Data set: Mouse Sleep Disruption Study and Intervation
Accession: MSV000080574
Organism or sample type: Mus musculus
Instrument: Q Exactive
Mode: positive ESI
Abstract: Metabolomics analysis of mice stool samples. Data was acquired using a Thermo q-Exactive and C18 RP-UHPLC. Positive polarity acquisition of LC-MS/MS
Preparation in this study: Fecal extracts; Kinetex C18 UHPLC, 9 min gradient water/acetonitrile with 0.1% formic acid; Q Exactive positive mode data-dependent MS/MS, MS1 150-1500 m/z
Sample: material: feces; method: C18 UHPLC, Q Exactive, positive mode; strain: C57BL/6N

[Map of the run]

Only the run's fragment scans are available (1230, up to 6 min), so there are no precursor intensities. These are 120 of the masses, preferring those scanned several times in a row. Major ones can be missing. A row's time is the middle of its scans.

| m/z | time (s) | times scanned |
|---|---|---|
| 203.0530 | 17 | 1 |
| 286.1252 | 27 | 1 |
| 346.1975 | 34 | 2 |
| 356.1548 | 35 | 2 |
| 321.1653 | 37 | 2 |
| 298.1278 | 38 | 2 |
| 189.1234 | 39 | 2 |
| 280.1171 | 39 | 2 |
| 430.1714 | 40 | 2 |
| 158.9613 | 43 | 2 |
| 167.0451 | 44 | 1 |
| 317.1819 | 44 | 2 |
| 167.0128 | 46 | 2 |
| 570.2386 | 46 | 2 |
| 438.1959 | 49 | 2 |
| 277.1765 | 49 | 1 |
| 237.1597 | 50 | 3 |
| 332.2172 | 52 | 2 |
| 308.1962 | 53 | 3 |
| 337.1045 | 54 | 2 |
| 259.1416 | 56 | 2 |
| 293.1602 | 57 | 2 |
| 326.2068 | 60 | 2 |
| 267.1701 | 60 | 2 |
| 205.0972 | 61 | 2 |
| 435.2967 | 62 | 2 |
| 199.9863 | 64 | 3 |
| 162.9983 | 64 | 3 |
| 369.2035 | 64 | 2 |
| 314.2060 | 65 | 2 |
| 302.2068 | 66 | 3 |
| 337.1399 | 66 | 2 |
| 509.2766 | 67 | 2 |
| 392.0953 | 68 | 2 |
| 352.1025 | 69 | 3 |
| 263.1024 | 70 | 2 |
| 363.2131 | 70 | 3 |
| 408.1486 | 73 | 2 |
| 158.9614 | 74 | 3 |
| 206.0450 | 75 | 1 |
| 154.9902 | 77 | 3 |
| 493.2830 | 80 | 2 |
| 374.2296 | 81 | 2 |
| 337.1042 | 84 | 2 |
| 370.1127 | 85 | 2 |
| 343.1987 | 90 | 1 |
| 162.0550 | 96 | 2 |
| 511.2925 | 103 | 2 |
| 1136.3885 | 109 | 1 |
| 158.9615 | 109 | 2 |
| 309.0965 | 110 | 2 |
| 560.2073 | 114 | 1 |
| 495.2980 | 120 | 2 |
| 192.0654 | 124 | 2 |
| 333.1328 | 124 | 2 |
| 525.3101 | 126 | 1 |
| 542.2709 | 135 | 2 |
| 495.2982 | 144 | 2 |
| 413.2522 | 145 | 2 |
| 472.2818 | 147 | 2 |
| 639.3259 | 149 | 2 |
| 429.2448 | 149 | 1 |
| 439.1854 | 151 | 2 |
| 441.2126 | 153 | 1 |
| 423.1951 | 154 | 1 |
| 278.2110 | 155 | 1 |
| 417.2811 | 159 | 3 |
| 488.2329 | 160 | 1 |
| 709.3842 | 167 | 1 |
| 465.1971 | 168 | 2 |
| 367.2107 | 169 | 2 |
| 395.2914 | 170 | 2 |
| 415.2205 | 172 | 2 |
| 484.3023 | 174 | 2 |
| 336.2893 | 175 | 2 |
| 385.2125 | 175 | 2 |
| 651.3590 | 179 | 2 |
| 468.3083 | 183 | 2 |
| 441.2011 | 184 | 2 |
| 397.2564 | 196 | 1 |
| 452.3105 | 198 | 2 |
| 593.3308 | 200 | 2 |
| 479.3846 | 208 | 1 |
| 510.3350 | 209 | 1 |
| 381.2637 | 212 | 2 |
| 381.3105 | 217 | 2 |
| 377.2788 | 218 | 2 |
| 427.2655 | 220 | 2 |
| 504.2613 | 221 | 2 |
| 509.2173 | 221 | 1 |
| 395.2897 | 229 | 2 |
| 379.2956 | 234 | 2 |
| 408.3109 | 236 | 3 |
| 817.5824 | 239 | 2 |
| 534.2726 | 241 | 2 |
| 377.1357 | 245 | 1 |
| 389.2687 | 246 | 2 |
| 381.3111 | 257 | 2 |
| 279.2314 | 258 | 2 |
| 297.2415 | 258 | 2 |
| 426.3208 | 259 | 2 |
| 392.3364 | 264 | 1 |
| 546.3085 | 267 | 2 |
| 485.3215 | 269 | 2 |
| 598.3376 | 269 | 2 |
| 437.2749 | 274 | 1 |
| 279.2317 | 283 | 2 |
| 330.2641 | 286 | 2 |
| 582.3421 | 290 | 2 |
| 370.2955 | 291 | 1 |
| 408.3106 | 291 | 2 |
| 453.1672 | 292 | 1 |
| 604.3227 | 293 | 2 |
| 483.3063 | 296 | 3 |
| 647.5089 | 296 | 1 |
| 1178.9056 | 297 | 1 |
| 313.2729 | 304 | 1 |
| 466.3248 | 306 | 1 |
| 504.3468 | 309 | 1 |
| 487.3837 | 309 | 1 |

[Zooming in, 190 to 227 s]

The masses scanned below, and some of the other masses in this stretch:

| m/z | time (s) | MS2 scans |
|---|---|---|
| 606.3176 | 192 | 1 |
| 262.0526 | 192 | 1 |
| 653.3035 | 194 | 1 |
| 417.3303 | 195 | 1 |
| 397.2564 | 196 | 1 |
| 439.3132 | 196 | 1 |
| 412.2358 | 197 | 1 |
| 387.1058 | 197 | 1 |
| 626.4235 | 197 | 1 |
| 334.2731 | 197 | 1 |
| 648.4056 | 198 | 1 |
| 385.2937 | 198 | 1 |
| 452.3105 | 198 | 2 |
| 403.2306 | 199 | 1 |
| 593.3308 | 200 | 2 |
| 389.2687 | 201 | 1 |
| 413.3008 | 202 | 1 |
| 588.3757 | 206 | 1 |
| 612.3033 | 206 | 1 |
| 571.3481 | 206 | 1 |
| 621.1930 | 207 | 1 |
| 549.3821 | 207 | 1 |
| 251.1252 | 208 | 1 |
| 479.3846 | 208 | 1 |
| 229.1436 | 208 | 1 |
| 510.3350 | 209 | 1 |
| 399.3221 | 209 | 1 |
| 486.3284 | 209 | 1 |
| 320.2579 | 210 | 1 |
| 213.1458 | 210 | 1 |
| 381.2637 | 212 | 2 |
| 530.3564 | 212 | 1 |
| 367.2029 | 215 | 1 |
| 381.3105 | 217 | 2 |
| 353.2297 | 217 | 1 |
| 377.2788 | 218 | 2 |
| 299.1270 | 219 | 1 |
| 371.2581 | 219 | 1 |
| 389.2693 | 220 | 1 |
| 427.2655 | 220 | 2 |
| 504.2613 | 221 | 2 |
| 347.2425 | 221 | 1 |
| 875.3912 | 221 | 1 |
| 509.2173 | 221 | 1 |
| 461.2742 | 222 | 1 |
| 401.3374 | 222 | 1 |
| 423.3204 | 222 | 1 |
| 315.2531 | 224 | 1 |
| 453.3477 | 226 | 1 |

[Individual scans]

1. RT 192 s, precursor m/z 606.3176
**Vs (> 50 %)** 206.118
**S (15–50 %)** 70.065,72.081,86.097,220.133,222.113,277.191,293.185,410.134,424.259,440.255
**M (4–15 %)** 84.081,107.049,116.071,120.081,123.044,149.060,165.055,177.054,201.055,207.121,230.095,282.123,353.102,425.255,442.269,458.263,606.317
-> Ion formula probably C34H44N3O7+.
Ranked candidates for C34H43N3O7 [M+H]+: O=C(CCc1ccc(O)cc1)NCCCCN(CCCNC(=O)CCc1ccc(O)cc1)C(=O)CCc1ccc(O)c(O)c1 (in silico) (6%); O=C(CCc1ccc(O)c(O)c1)NCCCCN(CCCNC(=O)CCc1ccc(O)cc1)C(=O)CCc1ccc(O)cc1 (in silico) (4%); not listed (90%)
Assigned peaks: m/z 70.065 C4H8N+; m/z 72.081 C4H10N+; m/z 84.081 C5H10N+; m/z 86.097 C5H12N+; m/z 107.049 C7H7O+; m/z 116.071 C5H10NO2+; m/z 120.081 C8H10N+; m/z 123.044 C7H7O2+; m/z 149.060 C9H9O2+; m/z 165.055 C9H9O3+; m/z 177.054 C10H9O3+; m/z 201.055 C12H9O3+; m/z 206.118 C12H16NO2+; m/z 220.133 C13H18NO2+; m/z 222.113 C12H16NO3+; m/z 277.191 C16H25N2O2+; m/z 282.123 C16H16N3O2+; m/z 293.185 C16H25N2O3+; m/z 353.102 C20H17O6+; m/z 410.134 C21H20N3O6+ (C13H24O lost); m/z 424.259 C25H34N3O3+ (C9H10O4 lost); m/z 425.255 C23H37O7+ (C11H7N3 lost); m/z 440.255 C25H34N3O4+ (C9H10O3 lost); m/z 442.269 C25H36N3O4+ (C9H8O3 lost); m/z 458.263 C25H36N3O5+ (C9H8O2 lost); m/z 606.317 precursor

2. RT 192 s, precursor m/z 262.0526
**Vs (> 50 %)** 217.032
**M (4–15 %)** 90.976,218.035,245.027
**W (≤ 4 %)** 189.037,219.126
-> Ion formula probably C13H12NO3S+.
Assigned peaks: m/z 217.032 C12H9O2S+ (CH3NO lost); m/z 245.027 C13H9O3S+ (NH3 lost)

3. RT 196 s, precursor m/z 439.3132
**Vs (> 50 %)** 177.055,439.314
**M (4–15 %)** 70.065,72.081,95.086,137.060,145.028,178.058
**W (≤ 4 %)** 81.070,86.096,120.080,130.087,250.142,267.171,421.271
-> Ion formula C22H44N2NaO5+; adduct and structure open. Another ion of the same compound would help confirm this.
Assigned peaks: m/z 70.065 C4H8N+; m/z 72.081 C4H10N+; m/z 95.086 C7H11+; m/z 137.060 C8H9O2+; m/z 145.028 C9H5O2+; m/z 177.055 C10H9O3+; m/z 439.314 precursor

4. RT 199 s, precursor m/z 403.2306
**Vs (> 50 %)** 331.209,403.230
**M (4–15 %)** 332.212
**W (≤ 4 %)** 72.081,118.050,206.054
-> C18H36NaO8+; most likely C18H36O8 as [M+Na]+. No structure assigned. Likely class: Carboxylic acids and derivatives.
Assigned peaks: m/z 331.209 C15H32NaO6+ (C3H4O2 lost); m/z 403.230 precursor

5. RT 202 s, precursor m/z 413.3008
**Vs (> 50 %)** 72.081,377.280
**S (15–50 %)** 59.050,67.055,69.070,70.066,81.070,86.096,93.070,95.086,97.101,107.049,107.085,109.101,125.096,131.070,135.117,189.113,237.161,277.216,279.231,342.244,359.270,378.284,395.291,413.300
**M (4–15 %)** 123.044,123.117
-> Ion formula probably C22H41N2O5+. Another ion of the same compound would help confirm this.
Assigned peaks: m/z 59.050 C3H7O+; m/z 67.055 C5H7+; m/z 69.070 C5H9+; m/z 70.066 C4H8N+; m/z 72.081 C4H10N+; m/z 81.070 C6H9+; m/z 86.096 C5H12N+; m/z 93.070 C7H9+; m/z 95.086 C7H11+; m/z 97.101 C7H13+; m/z 107.049 C7H7O+; m/z 107.085 C8H11+; m/z 109.101 C8H13+; m/z 123.044 C7H7O2+; m/z 123.117 C9H15+; m/z 125.096 C8H13O+; m/z 131.070 C6H11O3+; m/z 135.117 C10H15+; m/z 189.113 C9H17O4+; m/z 237.161 C13H21N2O2+ (C9H20O3 lost); m/z 277.216 C18H29O2+ (C4H12N2O3 lost); m/z 279.231 C18H31O2+ (C4H10N2O3 lost); m/z 342.244 C22H32NO2+; m/z 359.270 C22H35N2O2+ (3 H2O lost); m/z 377.280 C22H37N2O3+ (2 H2O lost); m/z 395.291 C22H39N2O4+ (H2O lost); m/z 413.300 precursor

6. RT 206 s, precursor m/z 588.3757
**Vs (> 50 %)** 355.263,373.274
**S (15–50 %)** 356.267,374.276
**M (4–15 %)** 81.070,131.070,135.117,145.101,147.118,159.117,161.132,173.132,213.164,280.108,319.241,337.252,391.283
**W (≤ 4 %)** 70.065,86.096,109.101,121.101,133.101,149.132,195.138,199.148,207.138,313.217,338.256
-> C30H54NO10+; most likely C30H50O10 as [M+NH4]+. No structure assigned. Some main peaks are unassigned, so the spectrum may be mixed.

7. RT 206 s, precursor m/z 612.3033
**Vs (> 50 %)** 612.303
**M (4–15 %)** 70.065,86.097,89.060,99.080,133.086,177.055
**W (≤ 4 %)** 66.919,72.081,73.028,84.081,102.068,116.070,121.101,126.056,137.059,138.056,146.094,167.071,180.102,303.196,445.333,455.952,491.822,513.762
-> Low-mass fragments fit 133.086 C6H13O3+, 126.056 C6H8NO2+, 121.101 C9H13+, 116.070 C5H10NO2+, 89.060 C4H9O2+, 86.097 C5H12N+, 84.081 C5H10N+, 73.028 C3H5O2+, 72.081 C4H10N+, 70.065 C4H8N+. Formula: undetermined. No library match.

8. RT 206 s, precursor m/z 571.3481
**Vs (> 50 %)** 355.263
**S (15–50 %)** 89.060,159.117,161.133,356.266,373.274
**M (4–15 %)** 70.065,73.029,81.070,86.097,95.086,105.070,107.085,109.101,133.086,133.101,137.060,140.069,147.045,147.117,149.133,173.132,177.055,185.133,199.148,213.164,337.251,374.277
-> Appears at about the same time as scan 6, and the two masses fit one molecule, C30H50O10, as [M+NH4]+ there and [M+H]+ here. Without that clue: Low-mass fragments fit 173.132 C13H17+, 161.133 C12H17+, 159.117 C12H15+, 149.133 C11H17+, 147.117 C11H15+, 133.086 C6H13O3+, 107.085 C8H11+, 105.070 C8H9+, 95.086 C7H11+, 89.060 C4H9O2+, 86.097 C5H12N+, 81.070 C6H9+, 70.065 C4H8N+. Formula: undetermined. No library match.

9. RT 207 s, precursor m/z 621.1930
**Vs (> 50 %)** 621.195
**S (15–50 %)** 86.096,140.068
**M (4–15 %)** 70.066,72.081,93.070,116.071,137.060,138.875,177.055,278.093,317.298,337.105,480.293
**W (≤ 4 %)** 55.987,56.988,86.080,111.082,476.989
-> Low-mass fragments fit 116.071 C5H10NO2+, 93.070 C7H9+, 86.096 C5H12N+, 72.081 C4H10N+, 70.066 C4H8N+. Formula: undetermined. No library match.

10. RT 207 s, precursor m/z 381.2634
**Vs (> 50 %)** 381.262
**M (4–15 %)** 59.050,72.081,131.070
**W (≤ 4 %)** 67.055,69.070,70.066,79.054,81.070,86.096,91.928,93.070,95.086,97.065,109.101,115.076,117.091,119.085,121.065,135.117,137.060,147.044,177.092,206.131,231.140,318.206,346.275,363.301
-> Low-mass fragments fit 137.060 C8H9O2+, 135.117 C10H15+, 121.065 C8H9O+, 119.085 C9H11+, 115.076 C6H11O2+, 109.101 C8H13+, 97.065 C6H9O+, 95.086 C7H11+, 93.070 C7H9+, 86.096 C5H12N+, 81.070 C6H9+, 79.054 C6H7+, 72.081 C4H10N+, 70.066 C4H8N+, 69.070 C5H9+, 67.055 C5H7+, 59.050 C3H7O+. Formula: undetermined. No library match.

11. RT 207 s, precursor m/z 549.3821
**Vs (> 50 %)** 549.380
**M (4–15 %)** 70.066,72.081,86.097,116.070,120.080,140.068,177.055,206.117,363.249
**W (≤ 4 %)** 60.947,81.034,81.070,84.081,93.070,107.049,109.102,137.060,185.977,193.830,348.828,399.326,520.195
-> Low-mass fragments fit 137.060 C8H9O2+, 120.080 C8H10N+, 116.070 C5H10NO2+, 109.102 C8H13+, 107.049 C7H7O+, 93.070 C7H9+, 86.097 C5H12N+, 84.081 C5H10N+, 81.070 C6H9+, 81.034 C5H5O+, 72.081 C4H10N+, 70.066 C4H8N+. Formula: undetermined. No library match.

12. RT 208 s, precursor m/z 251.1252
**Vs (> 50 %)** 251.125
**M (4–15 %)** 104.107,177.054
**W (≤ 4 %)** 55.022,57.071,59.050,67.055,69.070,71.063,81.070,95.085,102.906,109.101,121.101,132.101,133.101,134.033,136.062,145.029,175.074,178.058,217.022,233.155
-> Ion formula probably C12H20NaO4+.

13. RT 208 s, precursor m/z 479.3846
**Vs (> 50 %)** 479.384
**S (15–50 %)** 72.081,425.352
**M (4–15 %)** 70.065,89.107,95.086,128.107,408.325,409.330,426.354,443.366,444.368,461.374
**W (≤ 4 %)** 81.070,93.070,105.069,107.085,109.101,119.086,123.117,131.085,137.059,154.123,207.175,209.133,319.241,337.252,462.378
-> [M+H]+ of C28H50N2O4; probably Putrescine-CA, CC(CCC(=O)NCCCCN)C1CCC2C3C(O)CC4CC(O)CCC4(C)C3CC(O)C12C or a near isomer.
Ranked candidates for C28H50N2O4 [M+H]+: Putrescine-CA, CC(CCC(=O)NCCCCN)C1CCC2C3C(O)CC4CC(O)CCC4(C)C3CC(O)C12C (23%); CC(CCC(=O)NCCCCN)C1C(O)CC2C3C(O)CC4CC(O)CCC4(C)C3CCC21C (in silico) (6%); not listed (71%)
Assigned peaks: m/z 70.065 C4H8N+; m/z 72.081 C4H10N+; m/z 81.070 C6H9+; m/z 89.107 C4H13N2+; m/z 93.070 C7H9+; m/z 95.086 C7H11+; m/z 105.069 C8H9+; m/z 107.085 C8H11+; m/z 109.101 C8H13+; m/z 119.086 C9H11+; m/z 123.117 C9H15+; m/z 128.107 C7H14NO+; m/z 131.085 C10H11+; m/z 137.059 C8H9O2+; m/z 154.123 C9H16NO+; m/z 207.175 C14H23O+; m/z 209.133 C16H17+; m/z 408.325 C28H42NO+; m/z 409.330 C25H45O4+ (C3H6N2 lost); m/z 425.352 C28H45N2O+ (3 H2O lost); m/z 461.374 C28H49N2O3+ (H2O lost); m/z 479.384 precursor

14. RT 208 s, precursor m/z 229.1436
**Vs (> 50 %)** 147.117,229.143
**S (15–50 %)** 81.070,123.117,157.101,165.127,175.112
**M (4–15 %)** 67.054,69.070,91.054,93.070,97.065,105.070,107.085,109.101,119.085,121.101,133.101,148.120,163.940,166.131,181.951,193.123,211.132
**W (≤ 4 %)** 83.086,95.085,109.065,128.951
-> C12H20O4, [M+H]+: FA 12:2;O2 or an isomer (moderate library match).
Assigned peaks: m/z 67.054 C5H7+ (C7H14O4 lost); m/z 69.070 C5H9+ (C7H12O4 lost); m/z 81.070 C6H9+ (C6H12O4 lost); m/z 83.086 C6H11+ (C6H10O4 lost); m/z 91.054 C7H7+; m/z 93.070 C7H9+ (C5H12O4 lost); m/z 95.085 C7H11+ (C5H10O4 lost); m/z 97.065 C6H9O+ (C6H12O3 lost); m/z 105.070 C8H9+; m/z 107.085 C8H11+ (C4H10O4 lost); m/z 109.065 C7H9O+ (C5H12O3 lost); m/z 109.101 C8H13+ (C4H8O4 lost); m/z 119.085 C9H11+; m/z 121.101 C9H13+ (C3H8O4 lost); m/z 123.117 C9H15+ (C3H6O4 lost); m/z 133.101 C10H13+; m/z 147.117 C11H15+; m/z 157.101 C12H13+; m/z 165.127 C11H17O+ (CH2O2 + H2O lost); m/z 175.112 C12H15O+ (3 H2O lost); m/z 193.123 C12H17O2+ (2 H2O lost); m/z 229.143 precursor

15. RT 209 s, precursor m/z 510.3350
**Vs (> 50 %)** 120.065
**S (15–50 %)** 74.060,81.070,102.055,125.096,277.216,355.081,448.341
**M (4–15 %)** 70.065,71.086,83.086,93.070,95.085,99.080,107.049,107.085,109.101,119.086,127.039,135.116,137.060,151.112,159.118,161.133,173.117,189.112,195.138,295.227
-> Low-mass fragments fit 173.117 C9H17O3+, 161.133 C12H17+, 151.112 C10H15O+, 135.116 C10H15+, 127.039 C6H7O3+, 125.096 C8H13O+, 120.065 C4H10NO3+, 119.086 C9H11+, 109.101 C8H13+, 107.085 C8H11+, 102.055 C4H8NO2+, 99.080 C6H11O+, 95.085 C7H11+, 93.070 C7H9+, 83.086 C6H11+, 81.070 C6H9+, 74.060 C3H8NO+, 71.086 C5H11+, 70.065 C4H8N+. Formula: undetermined. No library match.

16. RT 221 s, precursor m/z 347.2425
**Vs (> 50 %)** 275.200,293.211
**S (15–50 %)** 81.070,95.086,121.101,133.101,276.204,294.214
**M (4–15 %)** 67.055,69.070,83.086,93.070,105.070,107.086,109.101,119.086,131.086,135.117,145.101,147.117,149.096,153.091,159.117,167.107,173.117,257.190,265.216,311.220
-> C18H35O6+; most likely C18H34O6 as [M+H]+. No structure assigned. Likely class: Fatty Acyls.
Assigned peaks: m/z 67.055 C5H7+; m/z 69.070 C5H9+; m/z 81.070 C6H9+; m/z 83.086 C6H11+; m/z 93.070 C7H9+; m/z 95.086 C7H11+; m/z 105.070 C8H9+; m/z 107.086 C8H11+; m/z 109.101 C8H13+; m/z 119.086 C9H11+; m/z 121.101 C9H13+; m/z 131.086 C10H11+; m/z 133.101 C10H13+; m/z 135.117 C10H15+; m/z 145.101 C11H13+; m/z 147.117 C11H15+; m/z 149.096 C10H13O+; m/z 153.091 C9H13O2+; m/z 159.117 C12H15+; m/z 167.107 C10H15O2+; m/z 173.117 C9H17O3+ (C9H18O3 lost); m/z 257.190 C18H25O+; m/z 265.216 C17H29O2+; m/z 275.200 C18H27O2+; m/z 293.211 C18H29O3+ (3 H2O lost); m/z 311.220 C18H31O4+ (2 H2O lost)

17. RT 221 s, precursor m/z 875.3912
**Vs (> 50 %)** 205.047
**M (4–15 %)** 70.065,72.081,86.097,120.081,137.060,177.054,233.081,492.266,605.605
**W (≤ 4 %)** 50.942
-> Low-mass fragments fit 137.060 C8H9O2+, 120.081 C8H10N+, 86.097 C5H12N+, 72.081 C4H10N+, 70.065 C4H8N+. Formula: undetermined. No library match.

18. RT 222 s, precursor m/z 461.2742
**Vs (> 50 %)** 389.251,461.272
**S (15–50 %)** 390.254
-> [M+Na]+ of C21H42O9; a weak lead is CCCCCCOCCOCCOCCOCCOCCOCCOCCC(=O)O or something close to it. Likely class: Carboxylic acids and derivatives.
Ranked candidates for C21H42O9 [M+Na]+: CCCCCCOCCOCCOCCOCCOCCOCCOCCC(=O)O (38%); CC(O)COC(C)COC(C)COC(C)COC(C)COC(C)COCCC(=O)O (17%); CC(O)COC(C)COC(C)COC(C)COC(C)COC(C)COC(C)C(=O)O (in silico) (3%); not listed (42%)
Assigned peaks: m/z 389.251 C18H38NaO7+ (C3H4O2 lost); m/z 461.272 precursor

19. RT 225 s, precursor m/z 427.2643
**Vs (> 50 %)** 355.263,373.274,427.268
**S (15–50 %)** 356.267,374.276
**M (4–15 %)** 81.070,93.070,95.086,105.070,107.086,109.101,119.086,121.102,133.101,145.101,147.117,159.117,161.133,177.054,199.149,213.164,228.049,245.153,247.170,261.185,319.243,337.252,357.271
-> Ion formula probably C21H40NaO7+. Another ion of the same compound would help confirm this.

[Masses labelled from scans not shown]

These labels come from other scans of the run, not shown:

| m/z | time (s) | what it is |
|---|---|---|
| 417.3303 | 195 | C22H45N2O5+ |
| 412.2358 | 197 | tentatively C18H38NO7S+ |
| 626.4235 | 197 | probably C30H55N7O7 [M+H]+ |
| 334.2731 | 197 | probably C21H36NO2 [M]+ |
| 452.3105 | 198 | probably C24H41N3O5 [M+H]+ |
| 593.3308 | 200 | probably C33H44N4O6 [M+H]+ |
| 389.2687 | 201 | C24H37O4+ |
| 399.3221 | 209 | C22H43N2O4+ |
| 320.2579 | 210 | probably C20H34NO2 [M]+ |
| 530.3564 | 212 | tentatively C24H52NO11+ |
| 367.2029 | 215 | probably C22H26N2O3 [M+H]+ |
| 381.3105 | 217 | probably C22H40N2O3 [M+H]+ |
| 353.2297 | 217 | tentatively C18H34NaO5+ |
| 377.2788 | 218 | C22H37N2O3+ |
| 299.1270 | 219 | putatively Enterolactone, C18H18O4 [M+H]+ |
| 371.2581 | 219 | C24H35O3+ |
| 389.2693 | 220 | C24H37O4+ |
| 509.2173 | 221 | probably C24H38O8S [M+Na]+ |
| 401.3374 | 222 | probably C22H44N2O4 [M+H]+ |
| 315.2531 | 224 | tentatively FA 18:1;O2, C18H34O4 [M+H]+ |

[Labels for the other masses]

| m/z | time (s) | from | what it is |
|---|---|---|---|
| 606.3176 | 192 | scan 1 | tentatively C34H44N3O7+ |
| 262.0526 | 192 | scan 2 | tentatively C13H12NO3S+ |
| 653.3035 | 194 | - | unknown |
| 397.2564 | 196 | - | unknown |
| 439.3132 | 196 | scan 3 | probably C22H44N2NaO5+ |
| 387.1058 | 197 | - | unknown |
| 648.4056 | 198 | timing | probably [M+Na]+ of the molecule that gives 626.4235 (C30H55N7O7) |
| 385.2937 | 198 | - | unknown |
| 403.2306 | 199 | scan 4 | probably C18H36O8 [M+Na]+ |
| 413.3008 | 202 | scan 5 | tentatively C22H41N2O5+ |
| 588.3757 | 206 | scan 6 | probably C30H50O10 [M+NH4]+ (the spectrum may be mixed) |
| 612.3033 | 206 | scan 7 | unknown |
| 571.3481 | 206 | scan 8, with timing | probably [M+H]+ of the molecule that gives 588.3757 (C30H50O10) |
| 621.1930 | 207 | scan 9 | unknown |
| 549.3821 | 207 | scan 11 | unknown |
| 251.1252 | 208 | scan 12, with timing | probably [M+Na]+ of the molecule that gives 229.1436 (tentatively FA 12:2;O2 or an isomer) |
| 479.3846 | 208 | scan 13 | likely Putrescine-CA or an isomer, C28H50N2O4 [M+H]+ |
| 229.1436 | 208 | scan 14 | tentatively FA 12:2;O2 or an isomer, C12H20O4 [M+H]+ |
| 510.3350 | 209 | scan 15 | unknown |
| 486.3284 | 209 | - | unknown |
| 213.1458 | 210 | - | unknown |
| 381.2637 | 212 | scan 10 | unknown |
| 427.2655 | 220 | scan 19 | tentatively C21H40NaO7+ |
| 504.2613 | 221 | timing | probably [M+NH4]+ of the molecule that gives 509.2173 (C24H38O8S) |
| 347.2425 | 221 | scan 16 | probably C18H34O6 [M+H]+ |
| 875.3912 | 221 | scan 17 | unknown |
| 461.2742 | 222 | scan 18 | tentatively CCCCCCOCCOCCOCCOCCOCCOCCOCCC(=O)O or an isomer, C21H42O9 [M+Na]+, usually a lab contaminant |
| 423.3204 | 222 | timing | probably [M+Na]+ of the molecule that gives 401.3374 (C22H44N2O4) |
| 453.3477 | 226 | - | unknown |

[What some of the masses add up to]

- At 197 s, 2 masses probably come from one molecule, C30H55N7O7: 626.4235 [M+H]+ and 648.4056 [M+Na]+.
- At 206 s, 2 masses probably come from one molecule, C30H50O10: 588.3757 [M+NH4]+ and 571.3481 [M+H]+.
- At 208 s, 2 masses probably come from one molecule, tentatively FA 12:2;O2 or an isomer (C12H20O4): 229.1436 [M+H]+ and 251.1252 [M+Na]+.
- At 221 s, 2 masses probably come from one molecule, C24H38O8S: 509.2173 [M+Na]+ and 504.2613 [M+NH4]+.
- At 222 s, 2 masses probably come from one molecule, C22H44N2O4: 401.3374 [M+H]+ and 423.3204 [M+Na]+.